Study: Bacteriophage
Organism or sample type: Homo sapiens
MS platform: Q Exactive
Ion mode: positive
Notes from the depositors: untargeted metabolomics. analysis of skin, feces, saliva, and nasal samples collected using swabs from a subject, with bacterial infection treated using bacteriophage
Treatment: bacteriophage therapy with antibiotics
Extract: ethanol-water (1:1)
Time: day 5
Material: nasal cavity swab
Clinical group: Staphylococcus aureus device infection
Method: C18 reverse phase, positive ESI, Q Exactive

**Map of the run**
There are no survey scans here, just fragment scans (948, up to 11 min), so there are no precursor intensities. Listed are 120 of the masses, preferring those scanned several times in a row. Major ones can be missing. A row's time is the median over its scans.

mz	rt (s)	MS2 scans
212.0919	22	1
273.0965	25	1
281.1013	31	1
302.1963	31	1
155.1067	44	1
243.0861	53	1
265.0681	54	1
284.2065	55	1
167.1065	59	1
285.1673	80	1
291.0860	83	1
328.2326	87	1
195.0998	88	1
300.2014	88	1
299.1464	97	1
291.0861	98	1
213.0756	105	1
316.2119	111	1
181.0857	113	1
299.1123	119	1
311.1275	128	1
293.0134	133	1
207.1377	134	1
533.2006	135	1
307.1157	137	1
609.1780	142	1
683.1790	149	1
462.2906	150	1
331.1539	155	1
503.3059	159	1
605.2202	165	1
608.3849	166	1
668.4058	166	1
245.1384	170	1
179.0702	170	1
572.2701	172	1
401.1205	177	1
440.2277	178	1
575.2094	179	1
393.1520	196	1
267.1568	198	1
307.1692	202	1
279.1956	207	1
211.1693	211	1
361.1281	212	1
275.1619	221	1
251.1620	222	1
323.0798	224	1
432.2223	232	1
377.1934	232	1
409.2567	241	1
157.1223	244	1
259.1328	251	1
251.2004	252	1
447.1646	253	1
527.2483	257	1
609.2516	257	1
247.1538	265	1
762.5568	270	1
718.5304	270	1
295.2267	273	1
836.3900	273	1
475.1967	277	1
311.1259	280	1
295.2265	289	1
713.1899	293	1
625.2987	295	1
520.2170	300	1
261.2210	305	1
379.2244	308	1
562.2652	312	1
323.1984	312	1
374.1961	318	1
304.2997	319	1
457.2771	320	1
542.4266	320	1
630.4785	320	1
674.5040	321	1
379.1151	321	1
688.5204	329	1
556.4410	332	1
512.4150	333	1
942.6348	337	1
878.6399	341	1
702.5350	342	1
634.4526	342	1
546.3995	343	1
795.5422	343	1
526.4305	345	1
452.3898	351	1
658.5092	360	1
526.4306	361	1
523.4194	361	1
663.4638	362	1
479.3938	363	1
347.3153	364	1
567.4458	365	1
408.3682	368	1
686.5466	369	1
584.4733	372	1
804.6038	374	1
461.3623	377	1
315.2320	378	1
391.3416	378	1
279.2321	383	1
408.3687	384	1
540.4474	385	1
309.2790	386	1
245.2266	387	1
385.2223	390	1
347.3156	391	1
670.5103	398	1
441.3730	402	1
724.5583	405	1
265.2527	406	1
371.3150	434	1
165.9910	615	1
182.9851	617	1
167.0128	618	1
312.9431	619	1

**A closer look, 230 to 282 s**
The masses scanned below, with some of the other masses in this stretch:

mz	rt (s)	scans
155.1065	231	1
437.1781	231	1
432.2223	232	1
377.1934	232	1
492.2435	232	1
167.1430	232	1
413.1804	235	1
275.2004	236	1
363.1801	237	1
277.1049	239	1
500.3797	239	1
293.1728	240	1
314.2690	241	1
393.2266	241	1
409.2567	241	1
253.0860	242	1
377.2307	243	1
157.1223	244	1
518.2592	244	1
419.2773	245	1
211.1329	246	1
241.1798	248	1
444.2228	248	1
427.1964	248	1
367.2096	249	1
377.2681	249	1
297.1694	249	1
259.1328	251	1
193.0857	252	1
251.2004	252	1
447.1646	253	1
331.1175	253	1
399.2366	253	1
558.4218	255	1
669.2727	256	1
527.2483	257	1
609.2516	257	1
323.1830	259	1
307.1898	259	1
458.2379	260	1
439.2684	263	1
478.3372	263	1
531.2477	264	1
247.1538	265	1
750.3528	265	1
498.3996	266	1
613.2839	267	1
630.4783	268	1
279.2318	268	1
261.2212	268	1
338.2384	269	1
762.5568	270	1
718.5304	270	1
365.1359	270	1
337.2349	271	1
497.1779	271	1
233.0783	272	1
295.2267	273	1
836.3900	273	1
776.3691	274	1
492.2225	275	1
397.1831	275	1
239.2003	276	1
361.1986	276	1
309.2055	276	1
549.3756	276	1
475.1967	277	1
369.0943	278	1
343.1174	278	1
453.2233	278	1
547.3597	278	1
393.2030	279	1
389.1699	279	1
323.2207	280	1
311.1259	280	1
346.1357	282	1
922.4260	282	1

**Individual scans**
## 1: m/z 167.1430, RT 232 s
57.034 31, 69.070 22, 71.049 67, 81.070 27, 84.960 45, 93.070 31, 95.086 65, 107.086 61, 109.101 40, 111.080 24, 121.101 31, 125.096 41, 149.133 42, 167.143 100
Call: Composition C11H19O+; not identified further.
Annotated peaks: 57.034 C3H5O+; 69.070 C5H9+; 71.049 C4H7O+; 81.070 C6H9+; 93.070 C7H9+; 95.086 C7H11+; 107.086 C8H11+; 109.101 C8H13+; 111.080 C7H11O+; 121.101 C9H13+; 125.096 C8H13O+; 149.133 C11H17+; 167.143 precursor

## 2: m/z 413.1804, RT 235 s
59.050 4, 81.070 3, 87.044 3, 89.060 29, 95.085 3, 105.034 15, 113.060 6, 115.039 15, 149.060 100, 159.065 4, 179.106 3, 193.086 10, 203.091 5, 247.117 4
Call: Likely formula C20H28O9 ([M+H]+, ion C20H29O9+). Likely class: Benzene and substituted derivatives.
Annotated peaks: 59.050 C3H7O+; 89.060 C4H9O2+; 105.034 C7H5O+; 113.060 C6H9O2+; 115.039 C5H7O3+; 149.060 C9H9O2+; 193.086 C11H13O3+; 203.091 C9H15O5+; 247.117 C11H19O6+

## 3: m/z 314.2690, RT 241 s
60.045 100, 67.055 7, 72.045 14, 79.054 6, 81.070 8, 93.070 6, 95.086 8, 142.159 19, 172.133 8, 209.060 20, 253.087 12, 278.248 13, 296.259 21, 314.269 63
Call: Composition C18H36NO3+; not identified further.
Annotated peaks: 60.045 C2H6NO+; 67.055 C5H7+; 72.045 C3H6NO+; 79.054 C6H7+; 81.070 C6H9+; 93.070 C7H9+; 95.086 C7H11+; 142.159 C9H20N+; 172.133 C9H18NO2+; 278.248 C18H32NO+; 296.259 C18H34NO2+; 314.269 precursor

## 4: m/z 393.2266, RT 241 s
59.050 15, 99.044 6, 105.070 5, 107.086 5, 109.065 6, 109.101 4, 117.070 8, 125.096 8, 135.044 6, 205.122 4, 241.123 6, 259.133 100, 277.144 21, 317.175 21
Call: The ion is best explained as C22H33O6+.
Annotated peaks: 59.050 C3H7O+; 99.044 C5H7O2+; 105.070 C8H9+; 107.086 C8H11+; 109.065 C7H9O+; 109.101 C8H13+; 117.070 C9H9+; 125.096 C8H13O+; 135.044 C8H7O2+; 205.122 C13H17O2+; 259.133 C16H19O3+; 277.144 C16H21O4+; 317.175 C19H25O4+

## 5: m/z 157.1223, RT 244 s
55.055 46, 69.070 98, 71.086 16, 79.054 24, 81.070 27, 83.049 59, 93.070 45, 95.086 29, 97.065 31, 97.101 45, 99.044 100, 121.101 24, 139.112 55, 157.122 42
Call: Likely formula C9H16O2 ([M+H]+, ion C9H17O2+).
Ranked candidates for C9H16O2 [M+H]+: Delta-nonalactone, CCCCC1CCCC(=O)O1: 28%; -Nonanolactone, CCCCCC1CCC(=O)O1: 14%; 3-Methyl-4-octanolide, CCCCC1OC(=O)CC1C: 5%; 4-Hydroxynonenal, CCCCCC(O)C=CC=O: 3%; none of these: 50%
Annotated peaks: 55.055 C4H7+; 69.070 C5H9+; 71.086 C5H11+; 79.054 C6H7+; 81.070 C6H9+; 83.049 C5H7O+; 93.070 C7H9+; 95.086 C7H11+; 97.065 C6H9O+; 97.101 C7H13+; 99.044 C5H7O2+; 121.101 C9H13+; 139.112 C9H15O+; 157.122 precursor

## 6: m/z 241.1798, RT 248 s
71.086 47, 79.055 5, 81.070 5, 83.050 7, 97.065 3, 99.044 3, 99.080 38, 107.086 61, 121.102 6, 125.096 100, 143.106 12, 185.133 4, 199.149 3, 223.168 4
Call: Likely formula C14H24O3 ([M+H]+, ion C14H25O3+).
Annotated peaks: 71.086 C5H11+; 79.055 C6H7+; 81.070 C6H9+; 83.050 C5H7O+; 99.080 C6H11O+; 107.086 C8H11+; 121.102 C9H13+; 125.096 C8H13O+; 143.106 C8H15O2+

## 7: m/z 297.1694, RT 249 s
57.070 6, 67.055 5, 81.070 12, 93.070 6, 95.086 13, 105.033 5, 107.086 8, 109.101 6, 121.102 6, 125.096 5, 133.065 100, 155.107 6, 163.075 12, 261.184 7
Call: Composition C16H25O5+; not identified further.
Annotated peaks: 57.070 C4H9+; 67.055 C5H7+; 81.070 C6H9+; 93.070 C7H9+; 95.086 C7H11+; 105.033 C7H5O+; 107.086 C8H11+; 109.101 C8H13+; 121.102 C9H13+; 125.096 C8H13O+; 133.065 C9H9O+; 155.107 C9H15O2+; 163.075 C10H11O2+

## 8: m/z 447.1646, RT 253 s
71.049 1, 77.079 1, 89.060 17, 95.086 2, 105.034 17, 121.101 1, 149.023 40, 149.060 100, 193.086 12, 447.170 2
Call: Ion formula probably C23H27O9+.
Annotated peaks: 89.060 C4H9O2+; 105.034 C7H5O+; 149.023 C8H5O3+; 149.060 C9H9O2+; 193.086 C11H13O3+; 447.170 precursor

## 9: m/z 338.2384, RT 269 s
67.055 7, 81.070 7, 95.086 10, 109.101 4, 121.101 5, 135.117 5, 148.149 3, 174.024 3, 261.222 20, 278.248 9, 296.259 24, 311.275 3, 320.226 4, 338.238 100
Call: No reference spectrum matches. No confident formula. Fragments with one fitting formula: 135.117 C10H15+, 121.101 C9H13+, 109.101 C8H13+, 95.086 C7H11+, 81.070 C6H9+, 67.055 C5H7+.

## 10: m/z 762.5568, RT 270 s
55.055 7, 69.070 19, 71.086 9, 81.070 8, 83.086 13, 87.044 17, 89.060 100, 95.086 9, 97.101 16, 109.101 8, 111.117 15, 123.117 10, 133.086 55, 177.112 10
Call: Ion formula probably C37H80NO14+.
Annotated peaks: 55.055 C4H7+; 69.070 C5H9+; 71.086 C5H11+; 81.070 C6H9+; 83.086 C6H11+; 87.044 C4H7O2+; 89.060 C4H9O2+; 95.086 C7H11+; 97.101 C7H13+; 109.101 C8H13+; 111.117 C8H15+; 123.117 C9H15+; 133.086 C6H13O3+; 177.112 C8H17O4+

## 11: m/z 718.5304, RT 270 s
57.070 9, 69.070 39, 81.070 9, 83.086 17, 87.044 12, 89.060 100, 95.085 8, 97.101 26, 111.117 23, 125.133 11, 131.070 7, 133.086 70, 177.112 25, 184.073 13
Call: Tentatively CCCCCCCCCCCOCCOCCOCCOCCOCCOCCOCCOCCOCCOCCOCCOCCO or a related isomer (C35H72O13, [M+NH4]+).
Ranked candidates for C35H72O13 [M+NH4]+: CCCCCCCCCCCOCCOCCOCCOCCOCCOCCOCCOCCOCCOCCOCCOCCO: 24%; none of these: 76%
Annotated peaks: 57.070 C4H9+; 69.070 C5H9+; 81.070 C6H9+; 83.086 C6H11+; 87.044 C4H7O2+; 89.060 C4H9O2+; 95.085 C7H11+; 97.101 C7H13+; 111.117 C8H15+; 125.133 C9H17+; 131.070 C6H11O3+; 133.086 C6H13O3+; 177.112 C8H17O4+

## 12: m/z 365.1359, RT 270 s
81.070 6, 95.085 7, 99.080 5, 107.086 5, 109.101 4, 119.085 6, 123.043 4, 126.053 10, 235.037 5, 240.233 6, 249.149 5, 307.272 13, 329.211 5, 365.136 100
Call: Ion formula probably C20H22NaO5+.
Ranked candidates for C20H22O5 [M+Na]+: CCOc1cc2c(cc1OCC)C(c1ccc(OC)cc1)OC(=O)C2: 15%; COc1ccc(C2CC(=O)c3c(oc(C(=O)OC(C)C)c3C)C2)cc1: 7%; none of these: 78%
Annotated peaks: 81.070 C6H9+; 95.085 C7H11+; 99.080 C6H11O+; 107.086 C8H11+; 109.101 C8H13+; 119.085 C9H11+; 235.037 C13H8NaO3+; 365.136 precursor

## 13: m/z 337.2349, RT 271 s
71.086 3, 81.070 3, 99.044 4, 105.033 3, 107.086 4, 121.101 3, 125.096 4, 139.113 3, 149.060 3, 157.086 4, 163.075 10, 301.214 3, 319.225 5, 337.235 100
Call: Ion formula probably C18H34NaO4+.
Ranked candidates for C18H34O4 [M+Na]+: ethyl 3-hydroxy-11-oxohexadecanoate, CCCCCC(=O)CCCCCCCC(O)CC(=O)OCC: 5%; none of these: 95%
Annotated peaks: 71.086 C5H11+; 81.070 C6H9+; 99.044 C5H7O2+; 105.033 C7H5O+; 107.086 C8H11+; 121.101 C9H13+; 125.096 C8H13O+; 139.113 C9H15O+; 157.086 C8H13O3+; 319.225 C18H32NaO3+; 337.235 precursor

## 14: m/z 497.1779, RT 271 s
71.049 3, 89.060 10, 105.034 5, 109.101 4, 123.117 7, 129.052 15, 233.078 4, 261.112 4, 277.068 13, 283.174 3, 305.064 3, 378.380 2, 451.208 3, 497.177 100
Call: Ion formula probably C25H30NaO9+.
Annotated peaks: 71.049 C4H7O+; 89.060 C4H9O2+; 105.034 C7H5O+; 109.101 C8H13+; 123.117 C9H15+; 129.052 C4H10NaO3+; 233.078 C11H14NaO4+; 261.112 C15H17O4+; 277.068 C12H14NaO6+; 305.064 C13H14NaO7+; 497.177 precursor

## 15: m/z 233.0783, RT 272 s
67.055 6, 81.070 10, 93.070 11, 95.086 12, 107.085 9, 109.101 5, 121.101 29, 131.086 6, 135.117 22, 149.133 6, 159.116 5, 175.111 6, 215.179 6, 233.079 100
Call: Likely formula C11H14O4 ([M+Na]+, ion C11H14NaO4+).
Annotated peaks: 67.055 C5H7+; 81.070 C6H9+; 93.070 C7H9+; 95.086 C7H11+; 107.085 C8H11+; 109.101 C8H13+; 121.101 C9H13+; 131.086 C10H11+; 233.079 precursor

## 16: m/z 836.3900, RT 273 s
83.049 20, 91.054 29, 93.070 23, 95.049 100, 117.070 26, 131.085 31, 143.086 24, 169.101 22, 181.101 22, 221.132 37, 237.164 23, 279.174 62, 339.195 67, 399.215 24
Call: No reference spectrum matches. No confident formula. Fragments with one fitting formula: 169.101 C13H13+, 143.086 C11H11+, 131.085 C10H11+, 117.070 C9H9+, 95.049 C6H7O+, 93.070 C7H9+, 91.054 C7H7+, 83.049 C5H7O+.

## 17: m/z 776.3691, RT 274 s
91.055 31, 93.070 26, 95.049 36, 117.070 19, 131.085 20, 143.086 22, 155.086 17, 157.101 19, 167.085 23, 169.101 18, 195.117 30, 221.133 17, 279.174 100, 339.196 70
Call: Likely formula C36H54O17 ([M+NH4]+, ion C36H58NO17+).
Annotated peaks: 91.055 C7H7+; 93.070 C7H9+; 95.049 C6H7O+; 117.070 C9H9+; 131.085 C10H11+; 143.086 C11H11+; 155.086 C12H11+; 157.101 C12H13+; 167.085 C13H11+; 169.101 C13H13+; 195.117 C15H15+; 221.133 C17H17+; 279.174 C20H23O+; 339.196 C22H27O3+

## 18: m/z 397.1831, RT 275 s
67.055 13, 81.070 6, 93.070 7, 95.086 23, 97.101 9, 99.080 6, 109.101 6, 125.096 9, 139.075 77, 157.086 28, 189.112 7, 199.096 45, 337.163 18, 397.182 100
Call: Composition C18H30NaO8+; not identified further.
Annotated peaks: 67.055 C5H7+; 81.070 C6H9+; 93.070 C7H9+; 95.086 C7H11+; 97.101 C7H13+; 99.080 C6H11O+; 109.101 C8H13+; 125.096 C8H13O+; 139.075 C8H11O2+; 157.086 C8H13O3+; 189.112 C9H17O4+; 199.096 C10H15O4+; 337.163 C16H26NaO6+; 397.182 precursor

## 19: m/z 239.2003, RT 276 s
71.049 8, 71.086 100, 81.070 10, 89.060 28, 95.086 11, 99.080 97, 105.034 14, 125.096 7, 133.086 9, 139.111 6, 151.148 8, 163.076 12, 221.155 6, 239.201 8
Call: Composition C15H27O2+; not identified further.
Annotated peaks: 71.049 C4H7O+; 71.086 C5H11+; 81.070 C6H9+; 95.086 C7H11+; 99.080 C6H11O+; 125.096 C8H13O+; 139.111 C9H15O+; 151.148 C11H19+; 239.201 precursor

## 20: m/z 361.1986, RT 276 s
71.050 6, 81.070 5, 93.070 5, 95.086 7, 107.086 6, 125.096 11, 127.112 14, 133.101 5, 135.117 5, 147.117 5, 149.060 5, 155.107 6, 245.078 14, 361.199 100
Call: Ion formula probably C19H30NaO5+.
Annotated peaks: 71.050 C4H7O+; 81.070 C6H9+; 93.070 C7H9+; 95.086 C7H11+; 107.086 C8H11+; 125.096 C8H13O+; 127.112 C8H15O+; 133.101 C10H13+; 135.117 C10H15+; 147.117 C11H15+; 149.060 C9H9O2+; 155.107 C9H15O2+; 245.078 C12H14NaO4+; 361.199 precursor

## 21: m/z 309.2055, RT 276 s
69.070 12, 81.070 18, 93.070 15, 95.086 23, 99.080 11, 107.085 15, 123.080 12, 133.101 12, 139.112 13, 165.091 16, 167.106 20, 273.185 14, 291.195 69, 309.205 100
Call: Tentatively the lipid FA 18:4;O2 (C18H28O4, [M+H]+).
Annotated peaks: 69.070 C5H9+; 81.070 C6H9+; 93.070 C7H9+; 95.086 C7H11+; 99.080 C6H11O+; 107.085 C8H11+; 123.080 C8H11O+; 133.101 C10H13+; 139.112 C9H15O+; 165.091 C10H13O2+; 167.106 C10H15O2+; 273.185 C18H25O2+; 291.195 C18H27O3+; 309.205 precursor

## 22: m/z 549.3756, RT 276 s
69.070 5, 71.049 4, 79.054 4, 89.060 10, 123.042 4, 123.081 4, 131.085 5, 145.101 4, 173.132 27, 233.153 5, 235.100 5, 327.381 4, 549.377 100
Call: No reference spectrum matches. No confident formula. Fragments with one fitting formula: 173.132 C13H17+, 145.101 C11H13+, 131.085 C10H11+, 89.060 C4H9O2+, 79.054 C6H7+, 71.049 C4H7O+, 69.070 C5H9+.

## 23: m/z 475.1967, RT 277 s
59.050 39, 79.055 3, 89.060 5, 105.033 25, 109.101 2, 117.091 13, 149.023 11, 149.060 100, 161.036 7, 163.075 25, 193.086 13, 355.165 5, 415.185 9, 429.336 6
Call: Likely formula C25H30O9 ([M+H]+, ion C25H31O9+). A better scan would help confirm this.
Annotated peaks: 59.050 C3H7O+; 89.060 C4H9O2+; 105.033 C7H5O+; 117.091 C6H13O2+; 149.023 C8H5O3+; 149.060 C9H9O2+; 163.075 C10H11O2+; 193.086 C11H13O3+

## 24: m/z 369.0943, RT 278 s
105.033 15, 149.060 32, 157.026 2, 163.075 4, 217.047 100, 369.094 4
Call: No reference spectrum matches. Formula candidates: C18H18NaO7+ 0.70. If right, neutral C18H18O7, [M+Na]+. Assuming C18H18NaO7+: fragments: 217.047 C10H10NaO4+, 163.075 C10H11O2+, 149.060 C9H9O2+, 105.033 C7H5O+.

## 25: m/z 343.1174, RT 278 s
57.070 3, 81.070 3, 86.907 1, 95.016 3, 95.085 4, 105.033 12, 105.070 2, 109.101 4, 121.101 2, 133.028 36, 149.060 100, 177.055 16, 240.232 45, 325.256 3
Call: Likely formula C19H18O6 ([M+H]+, ion C19H19O6+). Likely class: Benzene and substituted derivatives.
Annotated peaks: 105.033 C7H5O+; 133.028 C8H5O2+; 149.060 C9H9O2+; 177.055 C10H9O3+

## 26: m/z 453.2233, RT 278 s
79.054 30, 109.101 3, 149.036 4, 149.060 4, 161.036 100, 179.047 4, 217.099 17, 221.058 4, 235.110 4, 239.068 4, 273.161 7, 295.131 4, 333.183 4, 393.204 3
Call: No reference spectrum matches. Formula candidates: C25H34NaO6+ 0.09. Fragments with one fitting formula: 79.054 C6H7+.

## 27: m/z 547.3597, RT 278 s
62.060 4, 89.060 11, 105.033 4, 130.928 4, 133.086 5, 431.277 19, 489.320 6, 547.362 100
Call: Likely formula C30H52O7 ([M+Na]+, ion C30H52NaO7+). A better scan would help confirm this.
Annotated peaks: 105.033 C7H5O+; 431.277 C24H40NaO5+; 547.362 precursor

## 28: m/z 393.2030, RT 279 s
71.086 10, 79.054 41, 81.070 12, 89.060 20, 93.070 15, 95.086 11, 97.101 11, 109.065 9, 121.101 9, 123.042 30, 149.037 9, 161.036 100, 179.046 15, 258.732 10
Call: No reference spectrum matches. Formula candidates: C18H34O7P+ 0.28. Fragments with one fitting formula: 121.101 C9H13+, 109.065 C7H9O+, 97.101 C7H13+, 95.086 C7H11+, 93.070 C7H9+, 89.060 C4H9O2+, 81.070 C6H9+, 79.054 C6H7+, 71.086 C5H11+.

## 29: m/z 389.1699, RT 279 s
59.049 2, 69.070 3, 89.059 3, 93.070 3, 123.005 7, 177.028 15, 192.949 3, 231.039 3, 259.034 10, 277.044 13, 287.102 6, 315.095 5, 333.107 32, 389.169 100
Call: Likely formula C16H31O7P ([M+Na]+, ion C16H31NaO7P+). Likely class: Organic phosphonic acids and derivatives.
Annotated peaks: 59.049 C3H7O+; 69.070 C5H9+; 89.059 C4H9O2+; 93.070 C7H9+; 123.005 C4H4NaO3+; 177.028 C4H11NaO4P+; 231.039 C7H13NaO5P+; 259.034 C8H13NaO6P+; 277.044 C8H15NaO7P+; 287.102 C11H21NaO5P+; 333.107 C12H23NaO7P+; 389.169 precursor

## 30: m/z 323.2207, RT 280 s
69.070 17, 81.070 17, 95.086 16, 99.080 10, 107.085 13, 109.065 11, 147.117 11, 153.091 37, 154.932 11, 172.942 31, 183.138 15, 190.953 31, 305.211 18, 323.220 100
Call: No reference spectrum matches. No confident formula. Neutral losses: H2O to 305.211. Fragments with one fitting formula: 147.117 C11H15+, 109.065 C7H9O+, 107.085 C8H11+, 99.080 C6H11O+, 95.086 C7H11+, 81.070 C6H9+, 69.070 C5H9+.

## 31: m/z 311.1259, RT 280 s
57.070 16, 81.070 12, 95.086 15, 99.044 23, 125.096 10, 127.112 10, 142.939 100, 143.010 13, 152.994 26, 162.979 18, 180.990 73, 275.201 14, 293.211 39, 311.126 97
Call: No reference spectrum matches. No confident formula. Fragments with one fitting formula: 127.112 C8H15O+, 125.096 C8H13O+, 99.044 C5H7O2+, 95.086 C7H11+, 81.070 C6H9+, 57.070 C4H9+.

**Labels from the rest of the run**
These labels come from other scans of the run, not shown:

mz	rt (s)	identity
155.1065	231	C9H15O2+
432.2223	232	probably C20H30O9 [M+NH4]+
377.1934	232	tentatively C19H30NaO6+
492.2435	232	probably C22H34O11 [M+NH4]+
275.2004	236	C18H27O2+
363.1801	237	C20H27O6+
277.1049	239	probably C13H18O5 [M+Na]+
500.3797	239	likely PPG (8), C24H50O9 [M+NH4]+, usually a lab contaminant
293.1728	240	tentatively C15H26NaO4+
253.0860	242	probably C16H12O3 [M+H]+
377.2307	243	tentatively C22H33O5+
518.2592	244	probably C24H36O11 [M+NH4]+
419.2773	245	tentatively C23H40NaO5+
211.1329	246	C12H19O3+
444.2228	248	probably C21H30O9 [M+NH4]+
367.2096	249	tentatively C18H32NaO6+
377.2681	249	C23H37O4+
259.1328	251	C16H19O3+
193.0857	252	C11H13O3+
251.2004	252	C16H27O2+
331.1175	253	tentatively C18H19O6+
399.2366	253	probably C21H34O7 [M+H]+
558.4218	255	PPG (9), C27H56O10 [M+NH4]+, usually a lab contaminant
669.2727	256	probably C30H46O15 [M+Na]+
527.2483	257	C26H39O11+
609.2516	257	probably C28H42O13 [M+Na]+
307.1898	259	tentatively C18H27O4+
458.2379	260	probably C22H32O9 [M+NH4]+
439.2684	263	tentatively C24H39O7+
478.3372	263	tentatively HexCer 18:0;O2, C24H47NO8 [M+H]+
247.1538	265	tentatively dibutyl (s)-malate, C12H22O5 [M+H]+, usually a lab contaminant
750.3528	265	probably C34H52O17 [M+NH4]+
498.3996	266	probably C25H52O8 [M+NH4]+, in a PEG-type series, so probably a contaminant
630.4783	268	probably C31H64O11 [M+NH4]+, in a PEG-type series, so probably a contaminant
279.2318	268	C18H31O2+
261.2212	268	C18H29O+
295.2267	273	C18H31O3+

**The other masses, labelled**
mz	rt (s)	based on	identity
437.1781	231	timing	probably [M+Na]+ of the molecule that gives 432.2223 (C20H30O9)
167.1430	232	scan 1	C11H19O+
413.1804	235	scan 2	probably C20H28O9 [M+H]+
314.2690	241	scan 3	C18H36NO3+
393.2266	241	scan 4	C22H33O6+
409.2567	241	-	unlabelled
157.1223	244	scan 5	probably C9H16O2 [M+H]+
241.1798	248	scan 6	probably C14H24O3 [M+H]+
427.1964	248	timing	probably [M+H]+ of the molecule that gives 444.2228 (C21H30O9)
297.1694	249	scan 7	C16H25O5+
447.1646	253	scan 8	tentatively C23H27O9+
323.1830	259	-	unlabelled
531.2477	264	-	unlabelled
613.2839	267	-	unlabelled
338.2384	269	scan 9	unlabelled
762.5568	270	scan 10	tentatively C37H80NO14+, in a PEG-type series, so probably a contaminant
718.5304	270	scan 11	tentatively CCCCCCCCCCCOCCOCCOCCOCCOCCOCCOCCOCCOCCOCCOCCOCCO or an isomer, C35H72O13 [M+NH4]+, usually a lab contaminant
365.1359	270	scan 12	tentatively C20H22NaO5+
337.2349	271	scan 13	tentatively C18H34NaO4+
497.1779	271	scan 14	tentatively C25H30NaO9+
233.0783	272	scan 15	probably C11H14O4 [M+Na]+
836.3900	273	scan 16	unlabelled
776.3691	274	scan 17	probably C36H54O17 [M+NH4]+
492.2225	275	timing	probably [M+NH4]+ of the molecule that gives 475.1967 (C25H30O9)
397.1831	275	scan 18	C18H30NaO8+
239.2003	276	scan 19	C15H27O2+
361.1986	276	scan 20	tentatively C19H30NaO5+
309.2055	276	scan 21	tentatively FA 18:4;O2, C18H28O4 [M+H]+
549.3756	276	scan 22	unlabelled
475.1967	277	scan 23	probably C25H30O9 [M+H]+
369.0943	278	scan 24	unlabelled
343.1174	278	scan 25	probably C19H18O6 [M+H]+
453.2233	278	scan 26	unlabelled
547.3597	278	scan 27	probably C30H52O7 [M+Na]+
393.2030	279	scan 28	unlabelled
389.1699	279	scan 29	probably C16H31O7P [M+Na]+
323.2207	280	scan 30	unlabelled
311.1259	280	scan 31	unlabelled
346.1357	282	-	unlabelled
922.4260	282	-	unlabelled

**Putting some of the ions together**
- At 232 s, 2 masses probably come from one molecule, C20H30O9: 432.2223 [M+NH4]+ and 437.1781 [M+Na]+.
- At 248 s, 2 masses probably come from one molecule, C21H30O9: 444.2228 [M+NH4]+ and 427.1964 [M+H]+.
- At 277 s, 2 masses probably come from one molecule, C25H30O9: 475.1967 [M+H]+ and 492.2225 [M+NH4]+.